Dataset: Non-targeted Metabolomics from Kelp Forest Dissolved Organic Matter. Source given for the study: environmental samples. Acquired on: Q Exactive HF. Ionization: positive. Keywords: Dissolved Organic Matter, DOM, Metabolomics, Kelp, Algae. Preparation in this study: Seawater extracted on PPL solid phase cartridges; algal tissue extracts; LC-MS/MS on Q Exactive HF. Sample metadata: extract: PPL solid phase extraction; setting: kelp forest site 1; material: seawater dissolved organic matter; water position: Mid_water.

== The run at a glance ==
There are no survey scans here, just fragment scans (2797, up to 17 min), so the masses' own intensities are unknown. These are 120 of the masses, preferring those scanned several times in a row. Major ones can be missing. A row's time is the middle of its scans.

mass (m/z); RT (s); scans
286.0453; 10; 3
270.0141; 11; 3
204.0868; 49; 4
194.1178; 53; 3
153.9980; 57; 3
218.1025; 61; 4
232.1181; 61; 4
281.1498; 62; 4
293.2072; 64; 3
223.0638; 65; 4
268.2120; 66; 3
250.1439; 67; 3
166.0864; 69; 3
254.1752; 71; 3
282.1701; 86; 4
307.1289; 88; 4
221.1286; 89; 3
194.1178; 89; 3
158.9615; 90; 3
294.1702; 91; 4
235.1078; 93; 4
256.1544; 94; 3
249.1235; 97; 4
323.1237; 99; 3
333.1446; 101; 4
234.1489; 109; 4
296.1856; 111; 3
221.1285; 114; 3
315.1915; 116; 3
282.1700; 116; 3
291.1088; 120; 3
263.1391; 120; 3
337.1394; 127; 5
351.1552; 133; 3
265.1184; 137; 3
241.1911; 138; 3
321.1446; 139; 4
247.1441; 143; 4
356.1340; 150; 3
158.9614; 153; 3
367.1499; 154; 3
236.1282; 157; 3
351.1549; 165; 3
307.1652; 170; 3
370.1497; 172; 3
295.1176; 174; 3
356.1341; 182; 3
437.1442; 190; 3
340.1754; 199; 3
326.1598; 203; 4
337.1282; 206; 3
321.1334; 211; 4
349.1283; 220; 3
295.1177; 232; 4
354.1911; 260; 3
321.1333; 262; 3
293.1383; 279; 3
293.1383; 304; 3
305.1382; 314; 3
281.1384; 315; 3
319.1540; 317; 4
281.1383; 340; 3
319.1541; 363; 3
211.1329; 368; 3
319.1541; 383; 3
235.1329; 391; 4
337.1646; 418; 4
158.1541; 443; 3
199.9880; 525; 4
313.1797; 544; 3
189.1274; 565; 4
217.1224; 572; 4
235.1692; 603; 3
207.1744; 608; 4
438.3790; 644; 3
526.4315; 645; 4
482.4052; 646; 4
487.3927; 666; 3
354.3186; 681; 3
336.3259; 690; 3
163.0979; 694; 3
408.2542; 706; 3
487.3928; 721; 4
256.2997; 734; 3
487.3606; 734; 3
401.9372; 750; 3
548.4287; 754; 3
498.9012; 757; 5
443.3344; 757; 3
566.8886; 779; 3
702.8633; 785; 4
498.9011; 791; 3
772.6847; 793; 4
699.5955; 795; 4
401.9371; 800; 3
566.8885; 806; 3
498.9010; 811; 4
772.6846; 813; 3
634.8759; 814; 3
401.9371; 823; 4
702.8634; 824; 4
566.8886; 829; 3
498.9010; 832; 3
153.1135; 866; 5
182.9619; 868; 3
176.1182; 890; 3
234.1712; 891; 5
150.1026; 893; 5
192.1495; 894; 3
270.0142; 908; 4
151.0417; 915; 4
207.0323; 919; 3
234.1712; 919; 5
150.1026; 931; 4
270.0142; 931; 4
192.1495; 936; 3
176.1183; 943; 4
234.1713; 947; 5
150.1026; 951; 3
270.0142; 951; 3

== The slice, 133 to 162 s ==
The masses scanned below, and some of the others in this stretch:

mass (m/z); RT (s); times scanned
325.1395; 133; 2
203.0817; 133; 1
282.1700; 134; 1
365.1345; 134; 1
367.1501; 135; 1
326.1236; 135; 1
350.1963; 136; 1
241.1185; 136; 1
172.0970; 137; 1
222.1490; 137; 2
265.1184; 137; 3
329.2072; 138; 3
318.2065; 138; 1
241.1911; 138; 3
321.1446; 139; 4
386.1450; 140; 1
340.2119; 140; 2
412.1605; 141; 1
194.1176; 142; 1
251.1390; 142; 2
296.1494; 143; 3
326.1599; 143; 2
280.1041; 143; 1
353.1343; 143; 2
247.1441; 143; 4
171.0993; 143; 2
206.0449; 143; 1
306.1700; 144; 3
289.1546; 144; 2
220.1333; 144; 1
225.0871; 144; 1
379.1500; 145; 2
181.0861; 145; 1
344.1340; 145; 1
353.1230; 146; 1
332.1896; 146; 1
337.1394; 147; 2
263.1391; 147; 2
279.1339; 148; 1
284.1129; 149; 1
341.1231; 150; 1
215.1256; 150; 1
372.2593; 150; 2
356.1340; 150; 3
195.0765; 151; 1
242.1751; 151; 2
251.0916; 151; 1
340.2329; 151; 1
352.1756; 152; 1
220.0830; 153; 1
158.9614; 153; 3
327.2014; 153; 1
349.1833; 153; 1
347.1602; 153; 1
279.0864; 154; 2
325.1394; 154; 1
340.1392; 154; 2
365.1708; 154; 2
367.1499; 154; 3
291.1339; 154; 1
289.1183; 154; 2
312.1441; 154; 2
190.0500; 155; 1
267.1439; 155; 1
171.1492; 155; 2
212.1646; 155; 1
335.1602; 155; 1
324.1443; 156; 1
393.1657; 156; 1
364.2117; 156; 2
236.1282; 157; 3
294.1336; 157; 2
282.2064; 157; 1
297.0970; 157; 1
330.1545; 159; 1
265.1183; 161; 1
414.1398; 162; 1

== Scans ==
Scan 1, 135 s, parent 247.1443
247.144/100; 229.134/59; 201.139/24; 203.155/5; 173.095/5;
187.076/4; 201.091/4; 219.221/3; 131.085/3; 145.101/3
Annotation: The ion is C14H19N2O2+. (p = 1.00).
Annotated peaks:
m/z 247.144 C14H19N2O2+ (precursor)
m/z 229.134 C14H17N2O+ (loss of H2O)
m/z 203.155 C13H19N2+ (loss of CO2)
m/z 201.139 C13H17N2+ (loss of CH2O2)
m/z 201.091 C13H13O2+ (loss of CH6N2)
m/z 187.076 C12H11O2+ (loss of C2H8N2)
m/z 145.101 C11H13+
m/z 131.085 C10H11+

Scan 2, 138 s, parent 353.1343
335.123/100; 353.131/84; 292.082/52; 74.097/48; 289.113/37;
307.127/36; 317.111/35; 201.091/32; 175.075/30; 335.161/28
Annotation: Ion formula probably C16H21N2O7+. The call may need more than this one scan. (p = 0.71).
Annotated peaks:
m/z 292.082 C14H14NO6+ (loss of C2H7NO)
m/z 201.091 C13H13O2+
m/z 175.075 C11H11O2+
m/z 74.097 C4H12N+

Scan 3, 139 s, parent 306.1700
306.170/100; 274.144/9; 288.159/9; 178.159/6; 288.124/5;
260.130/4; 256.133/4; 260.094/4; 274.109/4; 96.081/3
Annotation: The ion is C17H24NO4+.

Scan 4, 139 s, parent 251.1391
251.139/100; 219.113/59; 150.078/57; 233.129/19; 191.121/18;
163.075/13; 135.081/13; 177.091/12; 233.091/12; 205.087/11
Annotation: Ion formula probably C13H19N2O3+. (p = 0.89).
Annotated peaks:
m/z 251.139 C13H19N2O3+ (precursor)
m/z 233.129 C13H17N2O2+ (loss of H2O)
m/z 219.113 C12H15N2O2+ (loss of CH4O)
m/z 205.087 C12H13O3+ (loss of CH6N2)
m/z 177.091 C11H13O2+ (loss of C2H6N2O)
m/z 163.075 C10H11O2+ (loss of C3H8N2O)
m/z 135.081 C9H11O+

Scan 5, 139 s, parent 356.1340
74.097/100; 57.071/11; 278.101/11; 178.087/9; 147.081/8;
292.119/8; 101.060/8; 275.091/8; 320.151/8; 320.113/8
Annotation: Ion formula probably C16H22NO8+. (p = 0.56).
Annotated peaks:
m/z 292.119 C15H18NO5+ (loss of CH2O2 + H2O)
m/z 178.087 C10H12NO2+
m/z 147.081 C10H11O+
m/z 101.060 C5H9O2+
m/z 74.097 C4H12N+
m/z 57.071 C4H9+

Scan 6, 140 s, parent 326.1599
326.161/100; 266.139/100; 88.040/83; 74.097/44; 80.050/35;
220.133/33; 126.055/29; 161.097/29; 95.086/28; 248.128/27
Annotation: C16H24NO6+; most likely C16H23NO6 as [M+H]+. No structure assigned. (p = 0.93). Class: Carboxylic acids and derivatives.
Annotated peaks:
m/z 326.161 C16H24NO6+ (precursor)
m/z 266.139 C14H20NO4+ (loss of C2H4O2)
m/z 248.128 C14H18NO3+ (loss of C2H6O3)
m/z 220.133 C13H18NO2+
m/z 161.097 C11H13O+
m/z 126.055 C6H8NO2+
m/z 95.086 C7H11+
m/z 88.040 C3H6NO2+
m/z 80.050 C5H6N+
m/z 74.097 C4H12N+

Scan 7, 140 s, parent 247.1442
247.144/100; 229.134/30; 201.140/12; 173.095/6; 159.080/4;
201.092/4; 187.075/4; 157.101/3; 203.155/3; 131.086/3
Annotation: The ion is C14H19N2O2+. (p = 0.98).
Annotated peaks:
m/z 247.144 C14H19N2O2+ (precursor)
m/z 229.134 C14H17N2O+ (loss of H2O)
m/z 203.155 C13H19N2+ (loss of CO2)
m/z 201.092 C13H13O2+ (loss of CH6N2)
m/z 187.075 C12H11O2+ (loss of C2H8N2)
m/z 159.080 C11H11O+ (loss of C3H8N2O)
m/z 157.101 C12H13+ (loss of C2H6N2O2)
m/z 131.086 C10H11+

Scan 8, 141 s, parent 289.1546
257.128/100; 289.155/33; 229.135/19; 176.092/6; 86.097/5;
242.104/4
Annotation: [M+H]+ of C16H20N2O3; best candidate, uncertain: COC(=O)c1ccc(C)cc1C1=NC(C)(C(C)C)C(=O)N1. (p = 0.59).
Structure candidates for C16H20N2O3 [M+H]+, most likely first:
59% COC(=O)c1ccc(C)cc1C1=NC(C)(C(C)C)C(=O)N1
16% Imazamethabenz methyl (meta), COC(=O)c1cc(C)ccc1C1=NC(C)(C(C)C)C(=O)N1
6% Rollipyrrole, C=CC1=C(C)C(=O)NC1(C=C1NC(=O)C(CC)=C1C)OC
4% CCC1=C(C)C(=O)NC1=Cc1[nH]c(C)c(C(=O)OC)c1C
15% not listed
Annotated peaks:
m/z 289.155 C16H21N2O3+ (precursor)
m/z 257.128 C15H17N2O2+ (loss of CH4O)
m/z 229.135 C14H17N2O+ (loss of C2H4O2)
m/z 86.097 C5H12N+

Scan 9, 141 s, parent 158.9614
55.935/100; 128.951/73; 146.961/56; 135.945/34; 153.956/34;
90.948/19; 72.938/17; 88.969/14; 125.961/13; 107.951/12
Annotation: Reads as salt cluster ion. (p = 0.80)

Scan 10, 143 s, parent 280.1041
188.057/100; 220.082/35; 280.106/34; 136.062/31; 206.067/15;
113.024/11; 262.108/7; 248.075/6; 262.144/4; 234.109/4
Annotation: C11H14N5O4+; most likely C11H13N5O4 as [M+H]+. No structure assigned. (p = 0.96). Class: Carboxylic acids and derivatives.
Structure candidates for C11H13N5O4 [M+H]+, most likely first:
17% COC(=O)CC(Nc1ncnc2nc[nH]c12)C(=O)OC (in silico)
83% not listed
Annotated peaks:
m/z 280.106 C11H14N5O4+ (precursor)
m/z 206.067 C8H8N5O2+ (loss of C3H6O2)
m/z 188.057 C8H6N5O+ (loss of C3H8O3)
m/z 136.062 C5H6N5+
m/z 113.024 C5H5O3+

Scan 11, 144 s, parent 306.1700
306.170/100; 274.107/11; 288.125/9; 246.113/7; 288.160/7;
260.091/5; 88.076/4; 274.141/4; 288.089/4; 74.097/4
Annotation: Ion formula probably C17H24NO4+.

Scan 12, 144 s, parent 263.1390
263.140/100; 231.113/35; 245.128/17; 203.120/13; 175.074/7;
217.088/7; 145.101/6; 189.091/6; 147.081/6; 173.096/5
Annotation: The ion is C14H19N2O3+. (p = 0.98).
Annotated peaks:
m/z 263.140 C14H19N2O3+ (precursor)
m/z 245.128 C14H17N2O2+ (loss of H2O)
m/z 231.113 C13H15N2O2+ (loss of CH4O)
m/z 217.088 C13H13O3+ (loss of CH6N2)
m/z 189.091 C12H13O2+ (loss of C2H6N2O)
m/z 173.096 C12H13O+ (loss of C2H6N2O2)
m/z 147.081 C10H11O+
m/z 145.101 C11H13+

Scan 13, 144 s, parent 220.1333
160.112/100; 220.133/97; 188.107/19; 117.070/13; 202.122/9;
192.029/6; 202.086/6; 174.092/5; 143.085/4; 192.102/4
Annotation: The ion is C13H18NO2+. (p = 0.99).
Structure candidates for C13H17NO2 [M+H]+, most likely first:
30% methyl (2S,5R)-5-benzylpyrrolidine-2-carboxylate, COC(=O)C1CCC(Cc2ccccc2)N1
3% methyl 6-phenylpiperidine-2-carboxylate, COC(=O)C1CCCC(c2ccccc2)N1
67% not listed
Annotated peaks:
m/z 220.133 C13H18NO2+ (precursor)
m/z 202.122 C13H16NO+ (loss of H2O)
m/z 192.102 C11H14NO2+ (loss of C2H4)
m/z 188.107 C12H14NO+ (loss of CH4O)
m/z 174.092 C11H12NO+ (loss of C2H6O)
m/z 160.112 C11H14N+ (loss of C2H4O2)
m/z 143.085 C11H11+ (loss of C2H7NO2)
m/z 117.070 C9H9+

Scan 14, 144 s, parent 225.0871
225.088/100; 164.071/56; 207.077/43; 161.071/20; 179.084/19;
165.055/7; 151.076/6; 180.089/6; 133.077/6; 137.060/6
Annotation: C10H13N2O4+; most likely C10H12N2O4 as [M+H]+. No structure assigned. (p = 0.75).
Annotated peaks:
m/z 225.088 C10H13N2O4+ (precursor)
m/z 207.077 C10H11N2O3+ (loss of H2O)
m/z 165.055 C9H9O3+ (loss of CH4N2O)
m/z 164.071 C9H10NO2+ (loss of CH3NO2)
m/z 161.071 C9H9N2O+ (loss of CH2O2 + H2O)
m/z 151.076 C9H11O2+ (loss of CH2N2O2)
m/z 137.060 C8H9O2+ (loss of C2H4N2O2)
m/z 133.077 C8H9N2+ (loss of C2H4O4)

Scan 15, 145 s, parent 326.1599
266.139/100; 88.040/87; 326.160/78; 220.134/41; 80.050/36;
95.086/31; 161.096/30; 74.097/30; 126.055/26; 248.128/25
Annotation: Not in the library, but it fragments like 3-Pyrrolidineacetic acid, 2-carboxy-4-[(1Z,3E,5R)-5-carboxy-1-methyl-1,3-hexadien-1-yl]-, (2S,3S,4S)- (CC(=CC=CC(C)C(=O)O)C1CNC(C(=O)O)C1CC(=O)O) offset by +14.0157 = +CH2. 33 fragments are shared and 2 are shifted. Ion C16H24NO6+, neutral C16H23NO6. Likely change: one more CH2 (methylated form or homolog). The scaffold is a hypothesis.
Annotated peaks:
m/z 326.160 C16H24NO6+ (precursor)
m/z 266.139 C14H20NO4+ (loss of C2H4O2)
m/z 220.134 C13H18NO2+
m/z 161.096 C11H13O+
m/z 126.055 C6H8NO2+
m/z 95.086 C7H11+
m/z 88.040 C3H6NO2+
m/z 80.050 C5H6N+

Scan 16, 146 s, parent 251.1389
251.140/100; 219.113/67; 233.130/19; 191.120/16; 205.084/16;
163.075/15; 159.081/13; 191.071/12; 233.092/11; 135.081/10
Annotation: Ion formula probably C13H19N2O3+. (p = 0.72).
Annotated peaks:
m/z 251.140 C13H19N2O3+ (precursor)
m/z 219.113 C12H15N2O2+ (loss of CH4O)
m/z 191.071 C11H11O3+ (loss of C2H8N2)
m/z 159.081 C11H11O+ (loss of C2H8N2O2)
m/z 135.081 C9H11O+

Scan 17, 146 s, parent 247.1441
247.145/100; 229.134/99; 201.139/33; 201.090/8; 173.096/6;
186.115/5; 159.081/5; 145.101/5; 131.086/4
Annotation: The ion is C14H19N2O2+. (p = 0.99).
Annotated peaks:
m/z 247.145 C14H19N2O2+ (precursor)
m/z 229.134 C14H17N2O+ (loss of H2O)
m/z 201.139 C13H17N2+ (loss of CH2O2)
m/z 173.096 C12H13O+ (loss of C2H6N2O)
m/z 159.081 C11H11O+ (loss of C3H8N2O)
m/z 145.101 C11H13+
m/z 131.086 C10H11+

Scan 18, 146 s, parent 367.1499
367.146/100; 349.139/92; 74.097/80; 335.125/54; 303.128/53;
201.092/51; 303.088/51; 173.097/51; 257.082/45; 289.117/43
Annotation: Ion formula probably C17H23N2O7+. (p = 0.60).
Annotated peaks:
m/z 335.125 C16H19N2O6+ (loss of CH4O)
m/z 303.088 C16H15O6+
m/z 289.117 C12H19NO7+•
m/z 257.082 C15H13O4+
m/z 201.092 C13H13O2+
m/z 173.097 C12H13O+
m/z 74.097 C4H12N+

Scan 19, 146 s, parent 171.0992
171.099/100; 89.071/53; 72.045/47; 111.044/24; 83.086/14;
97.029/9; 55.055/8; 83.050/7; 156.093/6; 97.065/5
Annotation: Fragments with one fitting formula: 111.044 C6H7O2+, 97.065 C6H9O+, 97.029 C5H5O2+. No confident formula. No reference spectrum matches.

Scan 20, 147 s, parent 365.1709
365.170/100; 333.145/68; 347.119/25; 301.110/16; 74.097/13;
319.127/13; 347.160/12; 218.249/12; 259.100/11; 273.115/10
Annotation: Ion formula probably C18H25N2O6+. This scan alone may not settle the call. (p = 0.83).
Annotated peaks:
m/z 365.170 C18H25N2O6+ (precursor)
m/z 347.160 C18H23N2O5+ (loss of H2O)
m/z 333.145 C17H21N2O5+ (loss of CH4O)
m/z 74.097 C4H12N+

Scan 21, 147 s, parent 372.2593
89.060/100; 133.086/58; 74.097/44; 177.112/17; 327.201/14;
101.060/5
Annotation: The ion is C16H38NO8+. (p = 0.99). Class: Organooxygen compounds.
Annotated peaks:
m/z 327.201 C14H31O8+ (loss of C2H7N)
m/z 177.112 C8H17O4+
m/z 133.086 C6H13O3+
m/z 101.060 C5H9O2+
m/z 89.060 C4H9O2+

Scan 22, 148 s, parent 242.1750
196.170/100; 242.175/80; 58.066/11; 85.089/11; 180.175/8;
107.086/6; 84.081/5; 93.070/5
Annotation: C13H24NO3+; most likely C13H23NO3 as [M+H]+. No structure assigned. (p = 0.83).
Annotated peaks:
m/z 242.175 C13H24NO3+ (precursor)
m/z 196.170 C12H22NO+ (loss of CH2O2)
m/z 180.175 C12H22N+ (loss of CH2O3)
m/z 107.086 C8H11+
m/z 93.070 C7H9+
m/z 84.081 C5H10N+
m/z 58.066 C3H8N+

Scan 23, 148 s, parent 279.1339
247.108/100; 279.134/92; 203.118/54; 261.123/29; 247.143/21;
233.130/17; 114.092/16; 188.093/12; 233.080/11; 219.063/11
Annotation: Ion formula probably C14H19N2O4+. (p = 0.79).
Annotated peaks:
m/z 279.134 C14H19N2O4+ (precursor)
m/z 247.108 C13H15N2O3+ (loss of CH4O)
m/z 233.130 C13H17N2O2+ (loss of CH2O2)
m/z 203.118 C12H15N2O+ (loss of C2H4O3)
m/z 188.093 C8H14NO4+ (loss of C6H5N)
m/z 114.092 C6H12NO+

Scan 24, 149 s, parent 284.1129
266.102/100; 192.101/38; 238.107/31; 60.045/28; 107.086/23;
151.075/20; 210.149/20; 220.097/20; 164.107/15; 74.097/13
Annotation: C13H18NO6+; most likely C13H17NO6 as [M+H]+. No structure assigned. (p = 0.94).
Annotated peaks:
m/z 266.102 C13H16NO5+ (loss of H2O)
m/z 238.107 C12H16NO4+ (loss of CH2O2)
m/z 220.097 C12H14NO3+ (loss of CH2O2 + H2O)
m/z 164.107 C10H14NO+
m/z 151.075 C9H11O2+
m/z 107.086 C8H11+
m/z 74.097 C4H12N+
m/z 60.045 C2H6NO+

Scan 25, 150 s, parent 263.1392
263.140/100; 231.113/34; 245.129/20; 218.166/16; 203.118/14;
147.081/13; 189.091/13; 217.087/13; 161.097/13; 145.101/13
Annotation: The ion is C14H19N2O3+. (p = 0.98).
Annotated peaks:
m/z 263.140 C14H19N2O3+ (precursor)
m/z 245.129 C14H17N2O2+ (loss of H2O)
m/z 231.113 C13H15N2O2+ (loss of CH4O)
m/z 217.087 C13H13O3+ (loss of CH6N2)
m/z 203.118 C12H15N2O+ (loss of C2H4O2)
m/z 189.091 C12H13O2+ (loss of C2H6N2O)
m/z 161.097 C11H13O+
m/z 147.081 C10H11O+
m/z 145.101 C11H13+

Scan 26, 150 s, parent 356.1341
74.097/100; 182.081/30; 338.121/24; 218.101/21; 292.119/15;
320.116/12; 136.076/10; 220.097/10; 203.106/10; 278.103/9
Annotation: The ion is C16H22NO8+. (p = 0.98).
Annotated peaks:
m/z 292.119 C15H18NO5+ (loss of CH2O2 + H2O)
m/z 278.103 C14H16NO5+ (loss of C2H6O3)
m/z 220.097 C12H14NO3+
m/z 182.081 C9H12NO3+
m/z 136.076 C8H10NO+
m/z 74.097 C4H12N+

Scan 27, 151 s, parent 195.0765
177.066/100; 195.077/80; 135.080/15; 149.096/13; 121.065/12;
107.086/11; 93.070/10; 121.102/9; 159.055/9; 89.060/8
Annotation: C9H11N2O3+; most likely C9H10N2O3 as [M+H]+. No structure assigned. (p = 0.87).
Annotated peaks:
m/z 195.077 C9H11N2O3+ (precursor)
m/z 177.066 C9H9N2O2+ (loss of H2O)
m/z 159.055 C9H7N2O+ (loss of 2 H2O)
m/z 121.065 C8H9O+ (loss of CH2N2O2)
m/z 107.086 C8H11+ (loss of CN2O3)
m/z 93.070 C7H9+

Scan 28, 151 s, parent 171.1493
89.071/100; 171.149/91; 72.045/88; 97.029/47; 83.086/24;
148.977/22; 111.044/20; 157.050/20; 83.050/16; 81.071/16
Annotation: C9H19N2O+; most likely C9H18N2O as [M+H]+. No structure assigned. (p = 0.91).
Annotated peaks:
m/z 171.149 C9H19N2O+ (precursor)
m/z 89.071 C3H9N2O+ (loss of C6H10)
m/z 83.086 C6H11+ (loss of C3H8N2O)
m/z 83.050 C5H7O+ (loss of C4H12N2)
m/z 81.071 C6H9+ (loss of C3H10N2O)
m/z 72.045 C3H6NO+ (loss of C6H13N)

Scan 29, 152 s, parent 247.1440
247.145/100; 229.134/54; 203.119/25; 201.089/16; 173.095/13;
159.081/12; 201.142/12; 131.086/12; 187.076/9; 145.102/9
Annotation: The ion is C14H19N2O2+. (p = 0.99).
Annotated peaks:
m/z 247.145 C14H19N2O2+ (precursor)
m/z 229.134 C14H17N2O+ (loss of H2O)
m/z 203.119 C12H15N2O+ (loss of C2H4O)
m/z 187.076 C12H11O2+ (loss of C2H8N2)
m/z 159.081 C11H11O+ (loss of C3H8N2O)
m/z 145.102 C11H13+
m/z 131.086 C10H11+

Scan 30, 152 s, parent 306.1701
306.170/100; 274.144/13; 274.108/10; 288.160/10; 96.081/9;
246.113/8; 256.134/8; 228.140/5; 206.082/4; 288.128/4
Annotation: The ion is C17H24NO4+. (p = 0.99).
Annotated peaks:
m/z 306.170 C17H24NO4+ (precursor)
m/z 288.160 C17H22NO3+ (loss of H2O)
m/z 274.144 C16H20NO3+ (loss of CH4O)
m/z 256.134 C16H18NO2+
m/z 246.113 C14H16NO3+ (loss of C3H8O)
m/z 228.140 C15H18NO+ (loss of C2H6O3)
m/z 206.082 C11H12NO3+
m/z 96.081 C6H10N+

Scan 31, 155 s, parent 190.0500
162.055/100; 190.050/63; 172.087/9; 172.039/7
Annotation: C10H8NO3+; most likely C10H7NO3 as [M+H]+. No structure assigned. (p = 0.94).
Structure candidates for C10H7NO3 [M+H]+, most likely first:
13% 8-hydroxy-2-quinolinecarboxylic acid, O=C(O)c1ccc2cccc(O)c2n1
7% Kynurenic acid, O=C(O)c1cc(=O)c2ccccc2[nH]1
80% not listed
Annotated peaks:
m/z 190.050 C10H8NO3+ (precursor)
m/z 172.039 C10H6NO2+ (loss of H2O)
m/z 162.055 C9H8NO2+ (loss of CO)

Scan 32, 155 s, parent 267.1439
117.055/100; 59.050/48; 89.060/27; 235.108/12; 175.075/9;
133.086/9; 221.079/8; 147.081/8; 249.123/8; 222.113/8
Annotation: C11H23O7+; most likely C11H22O7 as [M+H]+. No structure assigned. (p = 0.97). Class: Carboxylic acids and derivatives.
Annotated peaks:
m/z 147.081 C10H11O+
m/z 133.086 C6H13O3+
m/z 117.055 C5H9O3+
m/z 89.060 C4H9O2+
m/z 59.050 C3H7O+

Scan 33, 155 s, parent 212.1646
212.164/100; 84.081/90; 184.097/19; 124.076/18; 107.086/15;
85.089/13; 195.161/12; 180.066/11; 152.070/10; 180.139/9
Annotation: The ion is C12H22NO2+. (p = 0.99).
Annotated peaks:
m/z 212.164 C12H22NO2+ (precursor)
m/z 180.139 C11H18NO+ (loss of CH4O)
m/z 124.076 C7H10NO+ (loss of C5H12O)
m/z 107.086 C8H11+
m/z 84.081 C5H10N+

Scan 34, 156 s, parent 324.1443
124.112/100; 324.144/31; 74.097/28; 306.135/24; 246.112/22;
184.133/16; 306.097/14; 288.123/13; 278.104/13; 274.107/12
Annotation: The ion is C16H22NO6+. (p = 0.99).
Annotated peaks:
m/z 324.144 C16H22NO6+ (precursor)
m/z 306.135 C16H20NO5+ (loss of H2O)
m/z 288.123 C16H18NO4+ (loss of 2 H2O)
m/z 278.104 C14H16NO5+ (loss of C2H6O)
m/z 274.107 C15H16NO4+
m/z 246.112 C14H16NO3+ (loss of C2H6O3)
m/z 184.133 C10H18NO2+
m/z 124.112 C8H14N+
m/z 74.097 C4H12N+

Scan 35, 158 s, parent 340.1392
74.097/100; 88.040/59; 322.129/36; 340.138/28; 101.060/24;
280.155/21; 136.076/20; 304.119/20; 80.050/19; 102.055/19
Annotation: C16H22NO7+; most likely C16H21NO7 as [M+H]+. No structure assigned. (p = 0.85).
Annotated peaks:
m/z 340.138 C16H22NO7+ (precursor)
m/z 322.129 C16H20NO6+ (loss of H2O)
m/z 304.119 C16H18NO5+ (loss of 2 H2O)
m/z 136.076 C8H10NO+
m/z 102.055 C4H8NO2+
m/z 101.060 C5H9O2+
m/z 88.040 C3H6NO2+
m/z 80.050 C5H6N+
m/z 74.097 C4H12N+

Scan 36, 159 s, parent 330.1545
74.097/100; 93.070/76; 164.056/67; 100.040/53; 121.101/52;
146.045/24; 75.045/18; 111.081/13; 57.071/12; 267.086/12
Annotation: C15H24NO7+; most likely C15H23NO7 as [M+H]+. No structure assigned. (p = 0.91).
Structure candidates for C15H23NO7 [M+H]+, most likely first:
13% CC(=CCNC(C(=O)O)C(O)CC(=O)O)CCC=C(C)C(=O)O (in silico)
87% not listed
Annotated peaks:
m/z 164.056 C5H10NO5+
m/z 146.045 C5H8NO4+
m/z 121.101 C9H13+
m/z 111.081 C7H11O+
m/z 100.040 C4H6NO2+
m/z 93.070 C7H9+
m/z 75.045 C3H7O2+
m/z 74.097 C4H12N+
m/z 57.071 C4H9+

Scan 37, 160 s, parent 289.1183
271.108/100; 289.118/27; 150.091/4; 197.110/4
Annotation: The ion is C15H17N2O4+. (p = 0.99).
Annotated peaks:
m/z 289.118 C15H17N2O4+ (precursor)
m/z 271.108 C15H15N2O3+ (loss of H2O)
m/z 150.091 C9H12NO+

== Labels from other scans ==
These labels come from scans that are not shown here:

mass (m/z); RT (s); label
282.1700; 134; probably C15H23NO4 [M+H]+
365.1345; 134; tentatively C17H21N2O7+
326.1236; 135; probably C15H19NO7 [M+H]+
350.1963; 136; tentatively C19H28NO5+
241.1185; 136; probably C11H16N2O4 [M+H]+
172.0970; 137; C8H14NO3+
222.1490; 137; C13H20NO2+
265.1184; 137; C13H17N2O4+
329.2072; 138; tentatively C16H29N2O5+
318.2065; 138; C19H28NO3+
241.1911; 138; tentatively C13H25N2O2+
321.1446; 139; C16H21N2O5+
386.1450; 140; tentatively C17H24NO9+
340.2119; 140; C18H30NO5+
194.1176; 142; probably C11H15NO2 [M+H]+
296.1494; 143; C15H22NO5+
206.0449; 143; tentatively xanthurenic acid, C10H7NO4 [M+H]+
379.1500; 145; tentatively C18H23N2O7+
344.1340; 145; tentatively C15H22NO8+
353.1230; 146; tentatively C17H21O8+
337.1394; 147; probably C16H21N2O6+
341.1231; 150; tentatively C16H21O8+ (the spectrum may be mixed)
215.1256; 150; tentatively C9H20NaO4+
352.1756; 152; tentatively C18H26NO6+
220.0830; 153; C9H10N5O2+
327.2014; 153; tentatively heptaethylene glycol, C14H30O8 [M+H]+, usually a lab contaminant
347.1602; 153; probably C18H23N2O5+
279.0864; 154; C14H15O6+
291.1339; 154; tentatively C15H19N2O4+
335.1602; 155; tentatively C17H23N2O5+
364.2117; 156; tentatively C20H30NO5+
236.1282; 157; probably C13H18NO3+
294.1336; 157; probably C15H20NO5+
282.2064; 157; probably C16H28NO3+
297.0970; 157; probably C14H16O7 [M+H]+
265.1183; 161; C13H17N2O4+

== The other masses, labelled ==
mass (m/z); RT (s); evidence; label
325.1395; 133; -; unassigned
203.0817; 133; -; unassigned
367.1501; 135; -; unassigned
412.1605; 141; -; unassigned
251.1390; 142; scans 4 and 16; tentatively C13H19N2O3+
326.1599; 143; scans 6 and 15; probably C16H23NO6 [M+H]+
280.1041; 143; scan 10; probably C11H13N5O4 [M+H]+
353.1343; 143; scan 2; tentatively C16H21N2O7+
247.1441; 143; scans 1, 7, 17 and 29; C14H19N2O2+
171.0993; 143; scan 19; unassigned
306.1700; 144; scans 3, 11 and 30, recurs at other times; probably C17H24NO4+ (perhaps background, or a peak's tail)
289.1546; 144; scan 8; tentatively COC(=O)c1ccc(C)cc1C1=NC(C)(C(C)C)C(=O)N1, C16H20N2O3 [M+H]+
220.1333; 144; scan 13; C13H18NO2+
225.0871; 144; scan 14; probably C10H12N2O4 [M+H]+
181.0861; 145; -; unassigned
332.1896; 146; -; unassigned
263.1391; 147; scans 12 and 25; C14H19N2O3+
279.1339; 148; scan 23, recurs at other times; tentatively C14H19N2O4+ (perhaps background, or a peak's tail)
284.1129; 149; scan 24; probably C13H17NO6 [M+H]+
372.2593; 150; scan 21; C16H38NO8+, in a PEG-type series, so probably a contaminant
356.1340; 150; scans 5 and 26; tentatively C16H22NO8+
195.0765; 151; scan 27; probably C9H10N2O3 [M+H]+
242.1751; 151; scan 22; probably C13H23NO3 [M+H]+
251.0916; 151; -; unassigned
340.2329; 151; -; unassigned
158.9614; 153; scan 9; probably a salt cluster ion
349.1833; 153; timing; probably [M+Na]+ of the molecule that gives 327.2014 (tentatively heptaethylene glycol), usually a lab contaminant
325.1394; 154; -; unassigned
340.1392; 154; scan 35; probably C16H21NO7 [M+H]+
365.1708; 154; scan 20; tentatively C18H25N2O6+
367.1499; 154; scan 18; tentatively C17H23N2O7+
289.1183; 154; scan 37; C15H17N2O4+
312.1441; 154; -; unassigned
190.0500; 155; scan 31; probably C10H7NO3 [M+H]+
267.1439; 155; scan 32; probably C11H22O7 [M+H]+
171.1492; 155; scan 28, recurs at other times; probably C9H18N2O [M+H]+ (perhaps background, or a peak's tail)
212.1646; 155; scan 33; C12H22NO2+
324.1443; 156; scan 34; C16H22NO6+
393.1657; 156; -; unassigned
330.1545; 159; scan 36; probably C15H23NO7 [M+H]+
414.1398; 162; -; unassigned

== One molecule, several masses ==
- At 153 s, 2 masses probably come from one molecule, tentatively heptaethylene glycol (C14H30O8), usually a lab contaminant: 327.2014 [M+H]+ and 349.1833 [M+Na]+.